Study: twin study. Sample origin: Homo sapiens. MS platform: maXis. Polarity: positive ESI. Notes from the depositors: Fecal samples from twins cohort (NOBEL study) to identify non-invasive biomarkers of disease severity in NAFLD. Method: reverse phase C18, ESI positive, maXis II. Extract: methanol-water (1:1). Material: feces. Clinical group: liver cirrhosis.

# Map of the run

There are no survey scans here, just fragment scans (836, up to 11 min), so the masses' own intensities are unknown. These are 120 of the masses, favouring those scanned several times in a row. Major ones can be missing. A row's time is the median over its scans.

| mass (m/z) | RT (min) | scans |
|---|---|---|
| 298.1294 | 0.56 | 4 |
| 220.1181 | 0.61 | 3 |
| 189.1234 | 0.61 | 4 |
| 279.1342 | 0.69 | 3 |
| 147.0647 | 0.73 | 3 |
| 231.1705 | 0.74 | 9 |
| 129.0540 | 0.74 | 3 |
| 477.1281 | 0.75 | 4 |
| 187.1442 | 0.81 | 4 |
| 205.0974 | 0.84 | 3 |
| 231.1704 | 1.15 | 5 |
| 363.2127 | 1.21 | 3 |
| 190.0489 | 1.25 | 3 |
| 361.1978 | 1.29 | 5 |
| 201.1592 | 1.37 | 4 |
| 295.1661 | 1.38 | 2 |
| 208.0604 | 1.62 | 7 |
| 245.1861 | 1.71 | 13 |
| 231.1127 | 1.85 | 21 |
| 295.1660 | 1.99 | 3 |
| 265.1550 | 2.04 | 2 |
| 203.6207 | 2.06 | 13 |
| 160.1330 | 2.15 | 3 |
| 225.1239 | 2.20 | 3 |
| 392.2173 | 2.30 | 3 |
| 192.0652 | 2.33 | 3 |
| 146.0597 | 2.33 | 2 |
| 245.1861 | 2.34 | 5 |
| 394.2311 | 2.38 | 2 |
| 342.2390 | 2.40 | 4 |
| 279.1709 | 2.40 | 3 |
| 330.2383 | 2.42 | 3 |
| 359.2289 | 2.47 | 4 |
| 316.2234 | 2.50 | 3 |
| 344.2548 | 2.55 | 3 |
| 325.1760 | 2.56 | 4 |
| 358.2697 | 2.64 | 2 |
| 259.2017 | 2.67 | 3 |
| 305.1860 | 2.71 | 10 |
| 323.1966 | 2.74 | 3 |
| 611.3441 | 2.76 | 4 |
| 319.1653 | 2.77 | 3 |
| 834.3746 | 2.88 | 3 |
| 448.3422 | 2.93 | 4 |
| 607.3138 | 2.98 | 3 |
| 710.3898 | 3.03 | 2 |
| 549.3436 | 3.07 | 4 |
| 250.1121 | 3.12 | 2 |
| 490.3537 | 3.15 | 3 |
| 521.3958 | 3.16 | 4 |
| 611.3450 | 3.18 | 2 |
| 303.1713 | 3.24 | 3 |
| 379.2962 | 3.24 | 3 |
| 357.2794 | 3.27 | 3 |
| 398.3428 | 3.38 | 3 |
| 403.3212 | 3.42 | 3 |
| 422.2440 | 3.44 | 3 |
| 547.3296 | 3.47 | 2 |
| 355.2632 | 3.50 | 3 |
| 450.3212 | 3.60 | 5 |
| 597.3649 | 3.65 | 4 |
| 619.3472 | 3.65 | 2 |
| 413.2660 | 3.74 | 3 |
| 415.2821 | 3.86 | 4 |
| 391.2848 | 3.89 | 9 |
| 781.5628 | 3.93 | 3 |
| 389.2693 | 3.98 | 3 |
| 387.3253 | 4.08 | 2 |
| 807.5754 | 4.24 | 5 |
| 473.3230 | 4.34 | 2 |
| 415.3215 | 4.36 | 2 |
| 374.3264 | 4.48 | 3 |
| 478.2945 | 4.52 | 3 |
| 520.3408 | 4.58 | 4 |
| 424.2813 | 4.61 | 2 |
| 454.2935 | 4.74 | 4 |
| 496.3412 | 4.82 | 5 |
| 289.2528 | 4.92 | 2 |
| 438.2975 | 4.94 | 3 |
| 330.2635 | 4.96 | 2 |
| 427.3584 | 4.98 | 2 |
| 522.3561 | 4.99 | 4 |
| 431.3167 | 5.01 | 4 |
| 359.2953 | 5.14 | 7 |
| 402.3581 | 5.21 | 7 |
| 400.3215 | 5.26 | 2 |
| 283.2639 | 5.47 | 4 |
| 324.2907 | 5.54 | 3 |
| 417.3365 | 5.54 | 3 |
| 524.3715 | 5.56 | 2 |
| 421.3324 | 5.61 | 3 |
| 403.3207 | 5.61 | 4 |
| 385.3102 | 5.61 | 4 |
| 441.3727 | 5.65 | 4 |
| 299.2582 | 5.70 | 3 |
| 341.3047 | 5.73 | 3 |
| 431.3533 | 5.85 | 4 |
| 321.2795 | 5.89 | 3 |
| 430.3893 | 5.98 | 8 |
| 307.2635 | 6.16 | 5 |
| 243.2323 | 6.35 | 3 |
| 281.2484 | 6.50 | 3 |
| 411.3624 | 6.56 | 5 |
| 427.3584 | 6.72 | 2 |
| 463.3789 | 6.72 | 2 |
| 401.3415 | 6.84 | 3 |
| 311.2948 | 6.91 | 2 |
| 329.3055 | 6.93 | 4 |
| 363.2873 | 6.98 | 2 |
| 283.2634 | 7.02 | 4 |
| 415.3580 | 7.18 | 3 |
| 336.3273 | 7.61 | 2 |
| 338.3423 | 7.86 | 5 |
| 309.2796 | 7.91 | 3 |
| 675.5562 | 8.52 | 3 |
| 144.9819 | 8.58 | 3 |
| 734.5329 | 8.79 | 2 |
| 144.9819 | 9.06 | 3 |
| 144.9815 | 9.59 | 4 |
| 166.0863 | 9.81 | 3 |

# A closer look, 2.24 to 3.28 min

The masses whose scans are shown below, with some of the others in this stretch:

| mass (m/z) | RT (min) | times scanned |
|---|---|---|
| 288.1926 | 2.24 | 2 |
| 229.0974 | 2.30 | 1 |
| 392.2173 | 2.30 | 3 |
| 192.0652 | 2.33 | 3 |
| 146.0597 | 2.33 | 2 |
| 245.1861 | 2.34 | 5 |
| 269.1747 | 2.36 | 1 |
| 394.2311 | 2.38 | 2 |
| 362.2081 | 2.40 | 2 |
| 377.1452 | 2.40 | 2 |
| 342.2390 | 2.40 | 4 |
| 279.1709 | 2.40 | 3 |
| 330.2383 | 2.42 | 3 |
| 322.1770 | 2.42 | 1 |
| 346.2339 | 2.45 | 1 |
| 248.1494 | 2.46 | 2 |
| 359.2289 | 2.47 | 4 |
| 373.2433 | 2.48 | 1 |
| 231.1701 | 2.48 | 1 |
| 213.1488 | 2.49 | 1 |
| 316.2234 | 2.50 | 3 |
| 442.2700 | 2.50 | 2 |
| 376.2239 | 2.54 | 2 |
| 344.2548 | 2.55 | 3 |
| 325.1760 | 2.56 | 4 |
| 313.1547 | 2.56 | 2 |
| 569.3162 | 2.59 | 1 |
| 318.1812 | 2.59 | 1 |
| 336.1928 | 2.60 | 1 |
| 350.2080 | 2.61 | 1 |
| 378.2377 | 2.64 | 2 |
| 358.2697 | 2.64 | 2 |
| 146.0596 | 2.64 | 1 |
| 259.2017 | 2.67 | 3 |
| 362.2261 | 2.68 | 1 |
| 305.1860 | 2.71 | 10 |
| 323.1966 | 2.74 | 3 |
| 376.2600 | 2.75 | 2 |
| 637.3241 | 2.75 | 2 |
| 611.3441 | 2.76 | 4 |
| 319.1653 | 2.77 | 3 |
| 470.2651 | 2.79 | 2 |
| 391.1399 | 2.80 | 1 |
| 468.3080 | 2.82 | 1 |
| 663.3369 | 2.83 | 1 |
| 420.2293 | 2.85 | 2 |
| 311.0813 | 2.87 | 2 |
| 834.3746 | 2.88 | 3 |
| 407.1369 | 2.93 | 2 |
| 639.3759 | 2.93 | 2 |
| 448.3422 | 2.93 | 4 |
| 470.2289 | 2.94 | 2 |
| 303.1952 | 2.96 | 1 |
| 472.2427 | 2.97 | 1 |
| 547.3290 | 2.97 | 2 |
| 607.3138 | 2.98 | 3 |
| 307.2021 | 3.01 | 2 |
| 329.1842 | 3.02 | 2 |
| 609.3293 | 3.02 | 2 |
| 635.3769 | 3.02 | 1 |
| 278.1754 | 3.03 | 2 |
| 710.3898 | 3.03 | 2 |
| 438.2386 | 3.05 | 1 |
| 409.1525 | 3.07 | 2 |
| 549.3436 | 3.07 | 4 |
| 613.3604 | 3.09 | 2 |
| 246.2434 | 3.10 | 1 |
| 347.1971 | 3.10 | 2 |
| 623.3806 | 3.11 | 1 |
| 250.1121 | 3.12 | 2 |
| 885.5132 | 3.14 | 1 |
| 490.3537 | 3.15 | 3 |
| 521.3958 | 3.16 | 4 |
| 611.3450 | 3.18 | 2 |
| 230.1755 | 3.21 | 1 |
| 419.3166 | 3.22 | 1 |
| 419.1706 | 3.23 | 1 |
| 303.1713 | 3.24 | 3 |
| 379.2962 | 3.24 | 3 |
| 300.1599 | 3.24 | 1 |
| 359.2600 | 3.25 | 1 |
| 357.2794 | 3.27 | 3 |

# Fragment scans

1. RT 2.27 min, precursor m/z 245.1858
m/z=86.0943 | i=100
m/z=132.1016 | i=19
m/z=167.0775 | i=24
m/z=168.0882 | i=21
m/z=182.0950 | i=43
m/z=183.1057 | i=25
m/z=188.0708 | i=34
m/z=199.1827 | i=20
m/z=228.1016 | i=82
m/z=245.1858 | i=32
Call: Tentative composition C12H25N2O3+. Some main peaks are unassigned, so the spectrum may be mixed.

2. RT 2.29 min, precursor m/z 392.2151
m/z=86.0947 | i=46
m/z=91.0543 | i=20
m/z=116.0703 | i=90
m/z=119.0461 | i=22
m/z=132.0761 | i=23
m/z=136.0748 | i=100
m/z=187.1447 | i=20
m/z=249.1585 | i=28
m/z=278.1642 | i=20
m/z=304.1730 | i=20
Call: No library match. No formula scored well. Low-mass fragments fit 116.0703 C5H10NO2+, 91.0543 C7H7+. Commonly read as 91.0543 (benzyl or tropylium), though other structures fit.

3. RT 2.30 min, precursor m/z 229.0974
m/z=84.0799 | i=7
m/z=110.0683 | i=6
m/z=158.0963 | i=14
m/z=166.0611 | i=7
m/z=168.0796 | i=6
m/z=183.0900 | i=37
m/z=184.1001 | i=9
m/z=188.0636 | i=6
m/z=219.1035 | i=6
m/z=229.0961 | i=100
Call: Likely formula C13H12N2O2 ([M+H]+, ion C13H13N2O2+).
Peak assignments:
- 158.0963 C11H12N+ (C2HNO2 lost)
- 168.0796 C12H10N+ (CH3NO2 lost)
- 183.0900 C12H11N2+ (CH2O2 lost)
- 184.1001 C12H12N2+•
- 229.0961 C13H13N2O2+ precursor
Ranked candidates for C13H12N2O2 [M+H]+:
- CC1=NC(C(=O)O)Cc2c1[nH]c1ccccc21: 0.15
- 1,4,5,10-tetrahydrophenazine-1-carboxylic acid, O=C(O)C1C=CCC2=C1Nc1ccccc1N2: 0.04
- 3-amino-5-(3-aminophenyl)benzoic acid, Nc1cccc(-c2cc(N)cc(C(=O)O)c2)c1: 0.04
- something else: 0.77

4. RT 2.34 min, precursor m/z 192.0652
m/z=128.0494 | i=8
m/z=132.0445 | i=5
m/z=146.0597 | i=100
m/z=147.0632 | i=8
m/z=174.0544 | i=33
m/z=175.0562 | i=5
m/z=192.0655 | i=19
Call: [M+H]+ of C10H9NO3, probably (2-oxo-2,3-dihydro-1H-indol-3-yl)acetic acid, O=C(O)CC1C(O)=Nc2ccccc21. Class: Indoles and derivatives.
Peak assignments:
- 128.0494 C9H6N+ (CH2O2 + H2O lost)
- 132.0445 C8H6NO+ (C2H4O2 lost)
- 146.0597 C9H8NO+ (CH2O2 lost)
- 174.0544 C10H8NO2+ (H2O lost)
- 192.0655 C10H10NO3+ precursor
Ranked candidates for C10H9NO3 [M+H]+:
- (2-oxo-2,3-dihydro-1H-indol-3-yl)acetic acid, O=C(O)CC1C(O)=Nc2ccccc21: 0.78
- 4-hydroxy-1,2-dihydroquinoline-2-carboxylic acid, O=C(O)C1C=C(O)c2ccccc2N1: 0.03
- something else: 0.19

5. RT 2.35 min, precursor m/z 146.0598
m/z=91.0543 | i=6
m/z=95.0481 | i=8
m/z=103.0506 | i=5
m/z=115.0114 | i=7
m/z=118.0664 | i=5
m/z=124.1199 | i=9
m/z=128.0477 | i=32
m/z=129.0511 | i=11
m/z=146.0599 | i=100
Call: The ion is C9H8NO+. This scan alone may not settle the call.

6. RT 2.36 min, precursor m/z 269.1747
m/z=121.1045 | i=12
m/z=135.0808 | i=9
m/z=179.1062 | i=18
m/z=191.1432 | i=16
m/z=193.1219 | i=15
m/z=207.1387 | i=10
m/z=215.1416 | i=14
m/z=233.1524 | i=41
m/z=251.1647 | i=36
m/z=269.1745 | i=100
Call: C15H25O4+ fits the precursor's mass; [M+H]+ of C15H24O4. Structure not assigned.
Peak assignments:
- 135.0808 C9H11O+
- 179.1062 C11H15O2+ (C4H10O2 lost)
- 191.1432 C13H19O+ (C2H6O3 lost)
- 193.1219 C12H17O2+ (C3H8O2 lost)
- 207.1387 C13H19O2+ (C2H6O2 lost)
- 215.1416 C15H19O+ (3 H2O lost)
- 233.1524 C15H21O2+ (2 H2O lost)
- 251.1647 C15H23O3+ (H2O lost)
- 269.1745 C15H25O4+ precursor

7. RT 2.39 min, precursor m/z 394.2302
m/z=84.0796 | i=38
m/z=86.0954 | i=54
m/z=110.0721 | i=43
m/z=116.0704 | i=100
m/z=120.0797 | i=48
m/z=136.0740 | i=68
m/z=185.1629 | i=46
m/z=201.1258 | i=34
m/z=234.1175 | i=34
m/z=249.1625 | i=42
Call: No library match. No formula scored well. Low-mass fragments fit 116.0704 C5H10NO2+, 86.0954 C5H12N+, 84.0796 C5H10N+. Commonly read as 86.0954 (leucine or isoleucine immonium), 84.0796 (lysine or pipecolate immonium), though other structures fit.

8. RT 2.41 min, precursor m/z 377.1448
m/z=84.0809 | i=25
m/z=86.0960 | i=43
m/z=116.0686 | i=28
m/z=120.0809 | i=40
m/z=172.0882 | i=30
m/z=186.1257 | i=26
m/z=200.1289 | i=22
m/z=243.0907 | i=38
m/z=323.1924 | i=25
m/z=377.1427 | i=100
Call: [M+H]+ of C17H20N4O6; best candidate, uncertain: Riboflavin, Cc1cc2nc3c(=O)[nH]c(=O)nc-3n(CC(O)C(O)C(O)CO)c2cc1C. Class: Pteridines and derivatives.
Peak assignments:
- 84.0809 C5H10N+
- 86.0960 C5H12N+
- 120.0809 C8H10N+
- 172.0882 C12H12O+•
- 377.1427 C17H21N4O6+ precursor
Ranked candidates for C17H20N4O6 [M+H]+:
- Riboflavin, Cc1cc2nc3c(=O)[nH]c(=O)nc-3n(CC(O)C(O)C(O)CO)c2cc1C: 0.56
- Cc1ccc2c(nc3c(=O)[nH]c(=O)nc-3n2CC(O)C(O)C(O)CO)c1C: 0.10
- something else: 0.34

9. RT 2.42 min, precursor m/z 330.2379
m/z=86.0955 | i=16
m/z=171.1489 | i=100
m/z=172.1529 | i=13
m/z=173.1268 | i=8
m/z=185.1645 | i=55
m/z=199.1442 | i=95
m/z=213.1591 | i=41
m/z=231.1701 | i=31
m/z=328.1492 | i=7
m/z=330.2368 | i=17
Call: Likely formula C16H31N3O4 ([M+H]+, ion C16H32N3O4+).
Peak assignments:
- 86.0955 C5H12N+
- 171.1489 C9H19N2O+
- 173.1268 C8H17N2O2+
- 185.1645 C10H21N2O+
- 199.1442 C10H19N2O2+
- 213.1591 C11H21N2O2+
- 231.1701 C11H23N2O3+ (C5H9NO lost)
- 330.2368 C16H32N3O4+ precursor
Ranked candidates for C16H31N3O4 [M+H]+:
- Leu-Val-Val, CC(C)CC(N)C(=O)NC(C(=O)NC(C(=O)O)C(C)C)C(C)C: 0.08
- Ile-Val-Val, CCC(C)C(N)C(=O)NC(C(=O)NC(C(=O)O)C(C)C)C(C)C: 0.04
- something else: 0.88

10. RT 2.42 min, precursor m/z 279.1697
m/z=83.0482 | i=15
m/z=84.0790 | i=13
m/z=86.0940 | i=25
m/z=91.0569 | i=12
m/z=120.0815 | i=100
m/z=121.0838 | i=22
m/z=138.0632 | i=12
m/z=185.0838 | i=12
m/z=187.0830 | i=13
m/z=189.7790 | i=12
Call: Likely formula C15H22N2O3 ([M+H]+, ion C15H23N2O3+). Class: Carboxylic acids and derivatives.
Peak assignments:
- 83.0482 C5H7O+
- 120.0815 C8H10N+
- 185.0838 C12H11NO+•

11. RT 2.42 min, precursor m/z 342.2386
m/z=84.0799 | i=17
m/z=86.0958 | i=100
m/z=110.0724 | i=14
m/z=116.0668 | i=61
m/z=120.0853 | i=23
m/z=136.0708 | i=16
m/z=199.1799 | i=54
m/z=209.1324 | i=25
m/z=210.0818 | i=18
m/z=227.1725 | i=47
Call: Tentative composition C17H32N3O4+.

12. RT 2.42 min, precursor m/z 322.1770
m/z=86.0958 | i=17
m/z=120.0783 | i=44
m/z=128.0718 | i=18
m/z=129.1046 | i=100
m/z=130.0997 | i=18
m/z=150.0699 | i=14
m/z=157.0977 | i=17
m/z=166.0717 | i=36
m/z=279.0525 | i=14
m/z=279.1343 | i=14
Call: Tentative composition C16H24N3O4+.

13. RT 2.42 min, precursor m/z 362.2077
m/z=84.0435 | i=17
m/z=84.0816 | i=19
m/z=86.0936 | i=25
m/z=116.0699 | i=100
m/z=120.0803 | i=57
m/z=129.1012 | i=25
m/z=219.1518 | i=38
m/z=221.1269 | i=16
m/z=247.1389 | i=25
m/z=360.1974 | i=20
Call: Likely formula C19H27N3O4 ([M+H]+, ion C19H28N3O4+).
Peak assignments:
- 84.0435 C4H6NO+
- 84.0816 C5H10N+
- 116.0699 C5H10NO2+
- 120.0803 C8H10N+
- 129.1012 C6H13N2O+
- 221.1269 C12H17N2O2+
Ranked candidates for C19H27N3O4 [M+H]+:
- Val-Phe-Pro, CC(C)C(N)C(=O)NC(Cc1ccccc1)C(=O)N1CCCC1C(=O)O: 0.12
- Phe-Val-Pro, CC(C)C(NC(=O)C(N)Cc1ccccc1)C(=O)N1CCCC1C(=O)O: 0.12
- CCCC(N)C(=O)NC(Cc1ccccc1)C(=O)N1CCCC1C(=O)O (in silico): 0.06
- something else: 0.70

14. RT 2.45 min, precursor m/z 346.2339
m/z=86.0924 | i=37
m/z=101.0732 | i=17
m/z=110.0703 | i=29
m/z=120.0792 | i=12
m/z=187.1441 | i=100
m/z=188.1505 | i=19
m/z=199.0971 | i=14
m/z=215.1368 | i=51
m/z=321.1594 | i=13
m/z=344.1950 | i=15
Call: Tentative composition C16H32N3O5+. This scan alone may not settle the call.
Peak assignments:
- 110.0703 C5H8N3+
- 187.1441 C9H19N2O2+
- 199.0971 C10H15O4+
Ranked candidates for C16H31N3O5 [M+H]+:
- Thr-Leu-Ile, CCC(C)C(NC(=O)C(CC(C)C)NC(=O)C(N)C(C)O)C(=O)O: 0.11
- Thr-Ile-Ile, CCC(C)C(NC(=O)C(NC(=O)C(N)C(C)O)C(C)CC)C(=O)O: 0.10
- Thr-Ile-Leu, CCC(C)C(NC(=O)C(N)C(C)O)C(=O)NC(CC(C)C)C(=O)O: 0.09
- Thr-Leu-Leu, CC(C)CC(NC(=O)C(CC(C)C)NC(=O)C(N)C(C)O)C(=O)O: 0.06
- something else: 0.64

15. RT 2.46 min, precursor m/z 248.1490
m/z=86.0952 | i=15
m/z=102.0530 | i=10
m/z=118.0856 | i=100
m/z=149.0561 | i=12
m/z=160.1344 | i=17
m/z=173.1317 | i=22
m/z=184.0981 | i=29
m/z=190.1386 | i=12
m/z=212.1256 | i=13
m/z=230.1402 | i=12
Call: Tentative composition C11H22NO5+. This scan alone may not settle the call.

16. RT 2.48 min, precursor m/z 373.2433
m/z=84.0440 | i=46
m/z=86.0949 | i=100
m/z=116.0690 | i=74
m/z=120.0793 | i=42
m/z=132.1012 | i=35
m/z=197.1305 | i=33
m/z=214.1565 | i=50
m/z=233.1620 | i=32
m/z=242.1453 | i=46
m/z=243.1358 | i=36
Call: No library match. No formula scored well. Low-mass fragments fit 84.0440 C4H6NO+. Commonly read as 84.0440 (glutamate or glutamine fragment), though other structures fit.

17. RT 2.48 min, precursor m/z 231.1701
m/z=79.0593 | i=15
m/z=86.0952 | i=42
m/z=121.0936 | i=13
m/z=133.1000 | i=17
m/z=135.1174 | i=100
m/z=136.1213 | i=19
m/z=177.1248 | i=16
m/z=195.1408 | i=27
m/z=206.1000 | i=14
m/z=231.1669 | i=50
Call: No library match. Candidate ion formulas, none certain: C11H23N2O3+ 0.19. Low-mass fragments fit 86.0952 C5H12N+. Commonly read as 86.0952 (leucine or isoleucine immonium), though other structures fit.

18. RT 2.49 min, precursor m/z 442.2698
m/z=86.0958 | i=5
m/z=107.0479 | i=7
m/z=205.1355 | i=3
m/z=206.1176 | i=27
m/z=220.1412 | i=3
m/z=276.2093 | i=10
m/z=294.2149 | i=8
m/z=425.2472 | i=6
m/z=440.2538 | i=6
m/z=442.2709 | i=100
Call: Likely formula C25H35N3O4 ([M+H]+, ion C25H36N3O4+).
Peak assignments:
- 86.0958 C5H12N+
- 107.0479 C7H7O+
- 206.1176 C12H16NO2+
- 276.2093 C18H28O2+•
- 294.2149 C16H28N3O2+
- 442.2709 C25H36N3O4+ precursor

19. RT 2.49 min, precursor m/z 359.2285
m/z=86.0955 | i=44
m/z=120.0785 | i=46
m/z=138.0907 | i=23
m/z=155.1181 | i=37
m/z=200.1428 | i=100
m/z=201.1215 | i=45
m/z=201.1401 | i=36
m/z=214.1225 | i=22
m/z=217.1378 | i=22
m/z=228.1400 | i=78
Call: Likely formula C16H30N4O5 ([M+H]+, ion C16H31N4O5+). This scan alone may not settle the call.
Peak assignments:
- 86.0955 C5H12N+
- 138.0907 C8H12NO+
- 155.1181 C8H15N2O+
- 200.1428 C14H18N+
- 201.1215 C9H17N2O3+
- 214.1225 C14H16NO+

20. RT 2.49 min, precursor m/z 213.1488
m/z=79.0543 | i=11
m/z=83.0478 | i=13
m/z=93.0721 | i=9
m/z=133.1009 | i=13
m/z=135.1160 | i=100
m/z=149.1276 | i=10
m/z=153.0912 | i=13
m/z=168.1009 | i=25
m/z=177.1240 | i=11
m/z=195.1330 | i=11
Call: Likely formula C12H20O3 ([M+H]+, ion C12H21O3+).
Peak assignments:
- 79.0543 C6H7+
- 83.0478 C5H7O+
- 133.1009 C10H13+
- 135.1160 C10H15+ (C2H6O3 lost)
- 153.0912 C9H13O2+ (C3H8O lost)

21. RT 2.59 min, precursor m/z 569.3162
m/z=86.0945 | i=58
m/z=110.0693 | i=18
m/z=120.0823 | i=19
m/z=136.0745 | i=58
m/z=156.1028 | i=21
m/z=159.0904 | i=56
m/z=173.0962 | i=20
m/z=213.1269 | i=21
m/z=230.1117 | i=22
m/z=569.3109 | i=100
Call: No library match. No formula scored well.

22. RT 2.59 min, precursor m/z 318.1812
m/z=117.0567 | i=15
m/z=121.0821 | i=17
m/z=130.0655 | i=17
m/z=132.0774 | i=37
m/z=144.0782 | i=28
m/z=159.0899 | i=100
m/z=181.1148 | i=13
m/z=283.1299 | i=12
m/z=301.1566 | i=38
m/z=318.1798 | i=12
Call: Likely formula C17H23N3O3 ([M+H]+, ion C17H24N3O3+).

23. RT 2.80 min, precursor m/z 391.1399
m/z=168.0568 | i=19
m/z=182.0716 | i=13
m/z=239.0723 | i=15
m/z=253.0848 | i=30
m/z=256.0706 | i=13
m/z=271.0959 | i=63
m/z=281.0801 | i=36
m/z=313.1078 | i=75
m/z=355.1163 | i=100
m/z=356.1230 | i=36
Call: Likely formula C20H22O8 ([M+H]+, ion C20H23O8+).
Peak assignments:
- 168.0568 C12H8O+•
- 182.0716 C13H10O+•
- 253.0848 C16H13O3+
- 256.0706 C15H12O4+•
- 271.0959 C16H15O4+
- 281.0801 C17H13O4+
- 313.1078 C18H17O5+ (C2H6O3 lost)
- 355.1163 C20H19O6+ (2 H2O lost)
- 356.1230 C20H20O6+•
Ranked candidates:
- 2-Glucosyl-3,4',5-trihydroxystilbene, OCC1OC(c2c(O)cc(O)cc2C=Cc2ccc(O)cc2)C(O)C(O)C1O as [M+H]+: 0.08
- Torachrysone 8-O-Glucoside, COc1cc(OC2OC(CO)C(O)C(O)C2O)c2c(O)c(C(C)=O)c(C)cc2c1 as [M+H-H2O]+: 0.07
- OCC1OC(c2c(O)cc(C=Cc3ccc(O)cc3)cc2O)C(O)C(O)C1O as [M+H]+: 0.04
- something else: 0.81

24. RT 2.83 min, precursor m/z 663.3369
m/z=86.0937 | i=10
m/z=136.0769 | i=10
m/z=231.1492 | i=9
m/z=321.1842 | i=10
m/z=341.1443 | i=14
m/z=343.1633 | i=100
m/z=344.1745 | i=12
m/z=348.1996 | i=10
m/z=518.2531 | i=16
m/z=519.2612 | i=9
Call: Likely formula C17H24N2O4 ([2M+Na]+, ion C34H48N4NaO8+). Another ion of the same compound would help confirm this.
Peak assignments:
- 231.1492 C14H19N2O+
- 321.1842 C22H25O2+

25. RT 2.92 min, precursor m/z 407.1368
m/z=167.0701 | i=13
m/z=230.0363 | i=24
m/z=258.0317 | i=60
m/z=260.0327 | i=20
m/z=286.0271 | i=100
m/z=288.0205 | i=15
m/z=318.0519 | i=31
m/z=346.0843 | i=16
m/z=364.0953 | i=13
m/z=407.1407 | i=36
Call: [M+H]+ of C20H23ClN2O5, probably Amlodipine metabolite M9, CCOC(=O)c1c(COCCN)nc(C)c(C(=O)OC)c1-c1ccccc1Cl. Class: Pyridines and derivatives.
Peak assignments:
- 167.0701 C9H11O3+
- 230.0363 C13H9ClNO+
- 258.0317 C14H9ClNO2+
- 260.0327 C10H11ClNO5+
- 318.0519 C16H13ClNO4+ (C4H11NO lost)
- 346.0843 C18H17ClNO4+ (C2H7NO lost)
- 364.0953 C18H19ClNO5+ (C2H5N lost)
Ranked candidates for C20H23ClN2O5 [M+H]+:
- Amlodipine metabolite M9, CCOC(=O)c1c(COCCN)nc(C)c(C(=O)OC)c1-c1ccccc1Cl: 0.87
- something else: 0.13

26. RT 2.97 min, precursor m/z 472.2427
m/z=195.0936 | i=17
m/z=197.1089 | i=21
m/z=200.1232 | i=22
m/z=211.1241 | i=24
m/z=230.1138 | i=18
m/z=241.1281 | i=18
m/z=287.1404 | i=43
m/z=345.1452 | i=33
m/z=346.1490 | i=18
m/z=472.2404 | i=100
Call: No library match. No formula scored well.

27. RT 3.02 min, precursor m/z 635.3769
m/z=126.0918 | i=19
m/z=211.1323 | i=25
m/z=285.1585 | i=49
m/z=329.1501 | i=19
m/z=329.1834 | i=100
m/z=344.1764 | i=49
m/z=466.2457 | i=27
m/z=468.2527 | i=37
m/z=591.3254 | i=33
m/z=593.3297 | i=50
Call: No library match. No formula scored well. Neutral losses: C3H6 to 593.3297. Low-mass fragments fit 126.0918 C7H12NO+.

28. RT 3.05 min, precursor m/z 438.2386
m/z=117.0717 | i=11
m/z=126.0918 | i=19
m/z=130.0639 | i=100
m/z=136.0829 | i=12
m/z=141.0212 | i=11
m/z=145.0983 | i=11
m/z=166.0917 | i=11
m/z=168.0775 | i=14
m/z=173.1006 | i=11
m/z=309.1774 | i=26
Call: Tentative composition C25H32N3O4+. This scan alone may not settle the call.
Peak assignments:
- 126.0918 C7H12NO+
- 130.0639 C9H8N+

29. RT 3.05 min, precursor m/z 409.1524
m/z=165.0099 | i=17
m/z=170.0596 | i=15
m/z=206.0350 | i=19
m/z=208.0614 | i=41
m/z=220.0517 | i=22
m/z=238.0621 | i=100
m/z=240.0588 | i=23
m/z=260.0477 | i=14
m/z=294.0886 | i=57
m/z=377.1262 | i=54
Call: Level 2: amlodipine | C20H25ClN2O5 | [M+H]+ | CCOC(=O)C1=C(COCCN)NC(C)=C(C(=O)OC)C1c1ccccc1Cl Could also be CCOC(=O)C1=C(COCCN)N=C(C)C(C(=O)OC)C1c1ccccc1Cl. (Pyridines and derivatives).
Peak assignments:
- 165.0099 C9H6ClO+
- 170.0596 C11H8NO+
- 206.0350 C11H9ClNO+
- 208.0614 C10H10NO4+
- 220.0517 C12H11ClNO+
- 238.0621 C12H13ClNO2+
- 260.0477 C14H11ClNO2+
- 294.0886 C15H17ClNO3+
- 377.1262 C19H22ClN2O4+ (CH4O lost)

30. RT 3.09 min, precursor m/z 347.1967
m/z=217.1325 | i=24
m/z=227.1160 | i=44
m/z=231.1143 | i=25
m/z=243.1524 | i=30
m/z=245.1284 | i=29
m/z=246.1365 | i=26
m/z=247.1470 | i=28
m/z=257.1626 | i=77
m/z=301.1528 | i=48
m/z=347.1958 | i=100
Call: Tentative composition C19H27N2O4+. This scan alone may not settle the call.
Peak assignments:
- 217.1325 C13H17N2O+
- 227.1160 C14H15N2O+
- 245.1284 C14H17N2O2+
- 246.1365 C14H18N2O2+•
- 257.1626 C16H21N2O+ (C3H6O3 lost)
- 301.1528 C17H21N2O3+ (C2H6O lost)
- 347.1958 C19H27N2O4+ precursor

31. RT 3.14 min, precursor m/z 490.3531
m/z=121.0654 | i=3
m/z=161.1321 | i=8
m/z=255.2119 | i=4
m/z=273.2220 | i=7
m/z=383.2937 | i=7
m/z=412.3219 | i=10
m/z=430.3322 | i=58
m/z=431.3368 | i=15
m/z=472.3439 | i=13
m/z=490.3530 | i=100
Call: Likely formula C29H47NO5 ([M+H]+, ion C29H48NO5+). Class: Steroids and steroid derivatives.
Peak assignments:
- 121.0654 C8H9O+
- 161.1321 C12H17+
- 273.2220 C19H29O+
- 383.2937 C26H39O2+
- 412.3219 C27H42NO2+ (C2H6O3 lost)
- 430.3322 C27H44NO3+ (C2H4O2 lost)
- 472.3439 C29H46NO4+ (H2O lost)
- 490.3530 C29H48NO5+ precursor
Ranked candidates for C29H47NO5 [M+H]+:
- CC(=O)OC1CC(CO)CNC12OC1CC3C4CCC5CC(O)CCC5(C)C4CCC3(C)C1C2C (in silico): 0.15
- CC(=O)OC1CCC2(C)C(CCC3C2CCC2(C)C3CC3OC4(NCC(CO)CC4O)C(C)C32)C1 (in silico): 0.03
- something else: 0.82

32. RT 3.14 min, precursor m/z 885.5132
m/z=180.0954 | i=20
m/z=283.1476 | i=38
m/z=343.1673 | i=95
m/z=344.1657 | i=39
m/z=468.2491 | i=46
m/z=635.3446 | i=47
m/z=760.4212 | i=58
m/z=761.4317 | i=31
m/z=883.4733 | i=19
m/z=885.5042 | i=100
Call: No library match. No formula scored well.

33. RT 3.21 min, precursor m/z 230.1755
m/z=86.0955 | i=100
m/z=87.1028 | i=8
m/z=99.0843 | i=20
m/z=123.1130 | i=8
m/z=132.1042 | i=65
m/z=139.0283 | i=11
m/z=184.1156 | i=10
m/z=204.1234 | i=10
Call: Likely formula C12H23NO3 ([M+H]+, ion C12H24NO3+). Class: Carboxylic acids and derivatives. This scan alone may not settle the call.
Peak assignments:
- 86.0955 C5H12N+

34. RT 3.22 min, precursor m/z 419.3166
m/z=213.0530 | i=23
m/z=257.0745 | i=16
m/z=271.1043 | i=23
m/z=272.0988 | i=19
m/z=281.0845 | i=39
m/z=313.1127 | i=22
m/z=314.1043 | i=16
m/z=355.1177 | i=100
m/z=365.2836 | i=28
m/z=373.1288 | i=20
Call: Tentative composition C26H43O4+. Some main peaks are unassigned, so the spectrum may be mixed.

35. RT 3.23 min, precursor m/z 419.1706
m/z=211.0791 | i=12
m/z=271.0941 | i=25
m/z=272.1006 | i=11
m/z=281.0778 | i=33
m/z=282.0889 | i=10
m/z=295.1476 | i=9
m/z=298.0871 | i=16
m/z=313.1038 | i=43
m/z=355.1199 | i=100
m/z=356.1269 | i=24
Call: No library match. Candidate ion formulas, none certain: C20H24FN4O5+ 0.80. Top candidate: [M+H]+ of C20H23FN4O5. Under C20H24FN4O5+: assigned product ions: 355.1199 C18H16FN4O3+, 298.0871 C17H13FNO3+, 282.0889 C12H13FN3O4+, 272.1006 C14H14N3O3+.

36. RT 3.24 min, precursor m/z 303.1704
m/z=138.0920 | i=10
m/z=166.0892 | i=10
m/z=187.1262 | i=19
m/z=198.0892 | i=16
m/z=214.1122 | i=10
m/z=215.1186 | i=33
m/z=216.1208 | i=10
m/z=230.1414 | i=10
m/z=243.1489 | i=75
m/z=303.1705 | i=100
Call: Likely formula C17H22N2O3 ([M+H]+, ion C17H23N2O3+).
Peak assignments:
- 138.0920 C8H12NO+
- 215.1186 C13H15N2O+ (C4H8O2 lost)
- 230.1414 C14H18N2O+•
- 243.1489 C15H19N2O+ (C2H4O2 lost)
- 303.1705 C17H23N2O3+ precursor

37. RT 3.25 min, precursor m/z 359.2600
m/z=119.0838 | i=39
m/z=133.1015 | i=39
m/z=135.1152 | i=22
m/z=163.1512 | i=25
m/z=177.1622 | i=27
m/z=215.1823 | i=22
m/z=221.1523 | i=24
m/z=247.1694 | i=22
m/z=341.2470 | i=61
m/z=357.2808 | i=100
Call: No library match. No formula scored well. Neutral losses: H2O to 341.2470. Low-mass fragments fit 133.1015 C10H13+.

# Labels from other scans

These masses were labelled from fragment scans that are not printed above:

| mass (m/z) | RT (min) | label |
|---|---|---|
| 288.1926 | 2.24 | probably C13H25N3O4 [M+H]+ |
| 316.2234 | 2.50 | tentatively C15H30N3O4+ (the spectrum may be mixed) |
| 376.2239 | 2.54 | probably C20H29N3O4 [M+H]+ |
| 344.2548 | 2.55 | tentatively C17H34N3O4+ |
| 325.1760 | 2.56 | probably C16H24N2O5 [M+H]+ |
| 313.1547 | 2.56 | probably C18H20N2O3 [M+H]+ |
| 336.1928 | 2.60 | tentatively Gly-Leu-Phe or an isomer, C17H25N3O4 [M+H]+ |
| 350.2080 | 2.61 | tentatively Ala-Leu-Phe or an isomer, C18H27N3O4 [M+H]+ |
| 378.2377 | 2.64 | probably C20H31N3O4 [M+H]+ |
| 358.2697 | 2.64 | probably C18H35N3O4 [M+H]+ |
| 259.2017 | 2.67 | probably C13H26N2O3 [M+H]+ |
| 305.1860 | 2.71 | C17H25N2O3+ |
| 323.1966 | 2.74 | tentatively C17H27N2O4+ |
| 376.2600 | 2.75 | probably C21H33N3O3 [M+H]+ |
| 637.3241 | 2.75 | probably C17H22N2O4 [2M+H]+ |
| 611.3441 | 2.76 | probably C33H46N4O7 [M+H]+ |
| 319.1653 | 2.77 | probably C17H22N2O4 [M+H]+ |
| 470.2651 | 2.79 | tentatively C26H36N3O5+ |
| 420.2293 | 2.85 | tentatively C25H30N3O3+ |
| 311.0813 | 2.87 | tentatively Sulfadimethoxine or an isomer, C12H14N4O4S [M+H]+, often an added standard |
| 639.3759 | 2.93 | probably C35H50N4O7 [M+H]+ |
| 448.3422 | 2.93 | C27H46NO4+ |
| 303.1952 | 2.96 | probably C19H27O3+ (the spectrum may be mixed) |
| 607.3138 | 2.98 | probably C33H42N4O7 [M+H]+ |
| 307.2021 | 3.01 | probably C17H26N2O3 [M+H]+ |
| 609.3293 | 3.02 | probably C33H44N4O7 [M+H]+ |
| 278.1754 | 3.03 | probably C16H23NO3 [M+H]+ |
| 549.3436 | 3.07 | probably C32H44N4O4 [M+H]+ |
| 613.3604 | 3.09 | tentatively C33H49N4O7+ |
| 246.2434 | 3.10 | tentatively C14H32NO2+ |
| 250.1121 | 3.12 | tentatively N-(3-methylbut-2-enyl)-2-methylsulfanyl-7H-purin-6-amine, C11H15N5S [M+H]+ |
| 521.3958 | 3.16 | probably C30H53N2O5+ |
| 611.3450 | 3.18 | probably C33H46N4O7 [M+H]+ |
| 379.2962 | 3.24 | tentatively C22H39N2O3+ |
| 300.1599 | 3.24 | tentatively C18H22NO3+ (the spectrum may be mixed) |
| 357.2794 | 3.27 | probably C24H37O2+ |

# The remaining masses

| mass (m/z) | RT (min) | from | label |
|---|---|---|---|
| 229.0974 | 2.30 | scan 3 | probably C13H12N2O2 [M+H]+ |
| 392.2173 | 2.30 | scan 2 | not assigned |
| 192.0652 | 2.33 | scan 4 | likely (2-oxo-2,3-dihydro-1H-indol-3-yl)acetic acid, C10H9NO3 [M+H]+ |
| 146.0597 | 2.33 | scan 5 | probably C9H8NO+ |
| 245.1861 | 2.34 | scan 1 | tentatively C12H25N2O3+ (the spectrum may be mixed) |
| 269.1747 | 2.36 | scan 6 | probably C15H24O4 [M+H]+ |
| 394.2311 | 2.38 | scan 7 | not assigned |
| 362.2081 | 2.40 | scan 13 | probably C19H27N3O4 [M+H]+ |
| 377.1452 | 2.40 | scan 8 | tentatively Riboflavin, C17H20N4O6 [M+H]+ |
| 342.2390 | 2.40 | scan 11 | tentatively C17H32N3O4+ |
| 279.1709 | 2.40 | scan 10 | probably C15H22N2O3 [M+H]+ |
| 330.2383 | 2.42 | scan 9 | probably C16H31N3O4 [M+H]+ |
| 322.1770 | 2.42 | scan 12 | tentatively C16H24N3O4+ |
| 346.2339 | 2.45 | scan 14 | tentatively C16H32N3O5+ |
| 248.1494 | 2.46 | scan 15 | tentatively C11H22NO5+ |
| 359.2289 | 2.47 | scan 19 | probably C16H30N4O5 [M+H]+ |
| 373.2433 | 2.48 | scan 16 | not assigned |
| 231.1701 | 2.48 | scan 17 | not assigned |
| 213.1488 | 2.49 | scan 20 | probably C12H20O3 [M+H]+ |
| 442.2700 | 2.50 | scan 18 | probably C25H35N3O4 [M+H]+ |
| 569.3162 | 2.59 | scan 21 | not assigned |
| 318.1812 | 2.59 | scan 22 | probably C17H23N3O3 [M+H]+ |
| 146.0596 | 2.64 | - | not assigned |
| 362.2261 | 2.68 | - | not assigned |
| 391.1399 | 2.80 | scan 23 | probably C20H22O8 [M+H]+ |
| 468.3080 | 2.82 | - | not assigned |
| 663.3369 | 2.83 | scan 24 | probably C17H24N2O4 [2M+Na]+ |
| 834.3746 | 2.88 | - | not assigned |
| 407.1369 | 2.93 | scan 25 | likely Amlodipine metabolite M9, C20H23ClN2O5 [M+H]+ |
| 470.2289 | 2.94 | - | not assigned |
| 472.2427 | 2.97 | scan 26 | not assigned |
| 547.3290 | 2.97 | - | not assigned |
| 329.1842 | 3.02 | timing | probably [M+Na]+ of the molecule that gives 307.2021 (C17H26N2O3) |
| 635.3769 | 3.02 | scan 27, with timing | probably [2M+Na]+ of the molecule that gives 307.2021 (C17H26N2O3) |
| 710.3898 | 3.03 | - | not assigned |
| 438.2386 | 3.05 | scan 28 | tentatively C25H32N3O4+ |
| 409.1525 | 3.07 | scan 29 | putatively amlodipine or an isomer, C20H25ClN2O5 [M+H]+ |
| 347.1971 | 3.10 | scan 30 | tentatively C19H27N2O4+ |
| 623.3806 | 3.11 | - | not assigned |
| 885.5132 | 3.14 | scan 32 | not assigned |
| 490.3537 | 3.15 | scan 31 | probably C29H47NO5 [M+H]+ |
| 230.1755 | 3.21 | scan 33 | probably C12H23NO3 [M+H]+ |
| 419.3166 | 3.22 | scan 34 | tentatively C26H43O4+ (the spectrum may be mixed) |
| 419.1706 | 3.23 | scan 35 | not assigned |
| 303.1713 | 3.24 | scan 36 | probably C17H22N2O3 [M+H]+ |
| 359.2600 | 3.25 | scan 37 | not assigned |

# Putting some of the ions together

- At 3.01 min, 3 masses probably come from one molecule, C17H26N2O3: 307.2021 [M+H]+, 329.1842 [M+Na]+ and 635.3769 [2M+Na]+.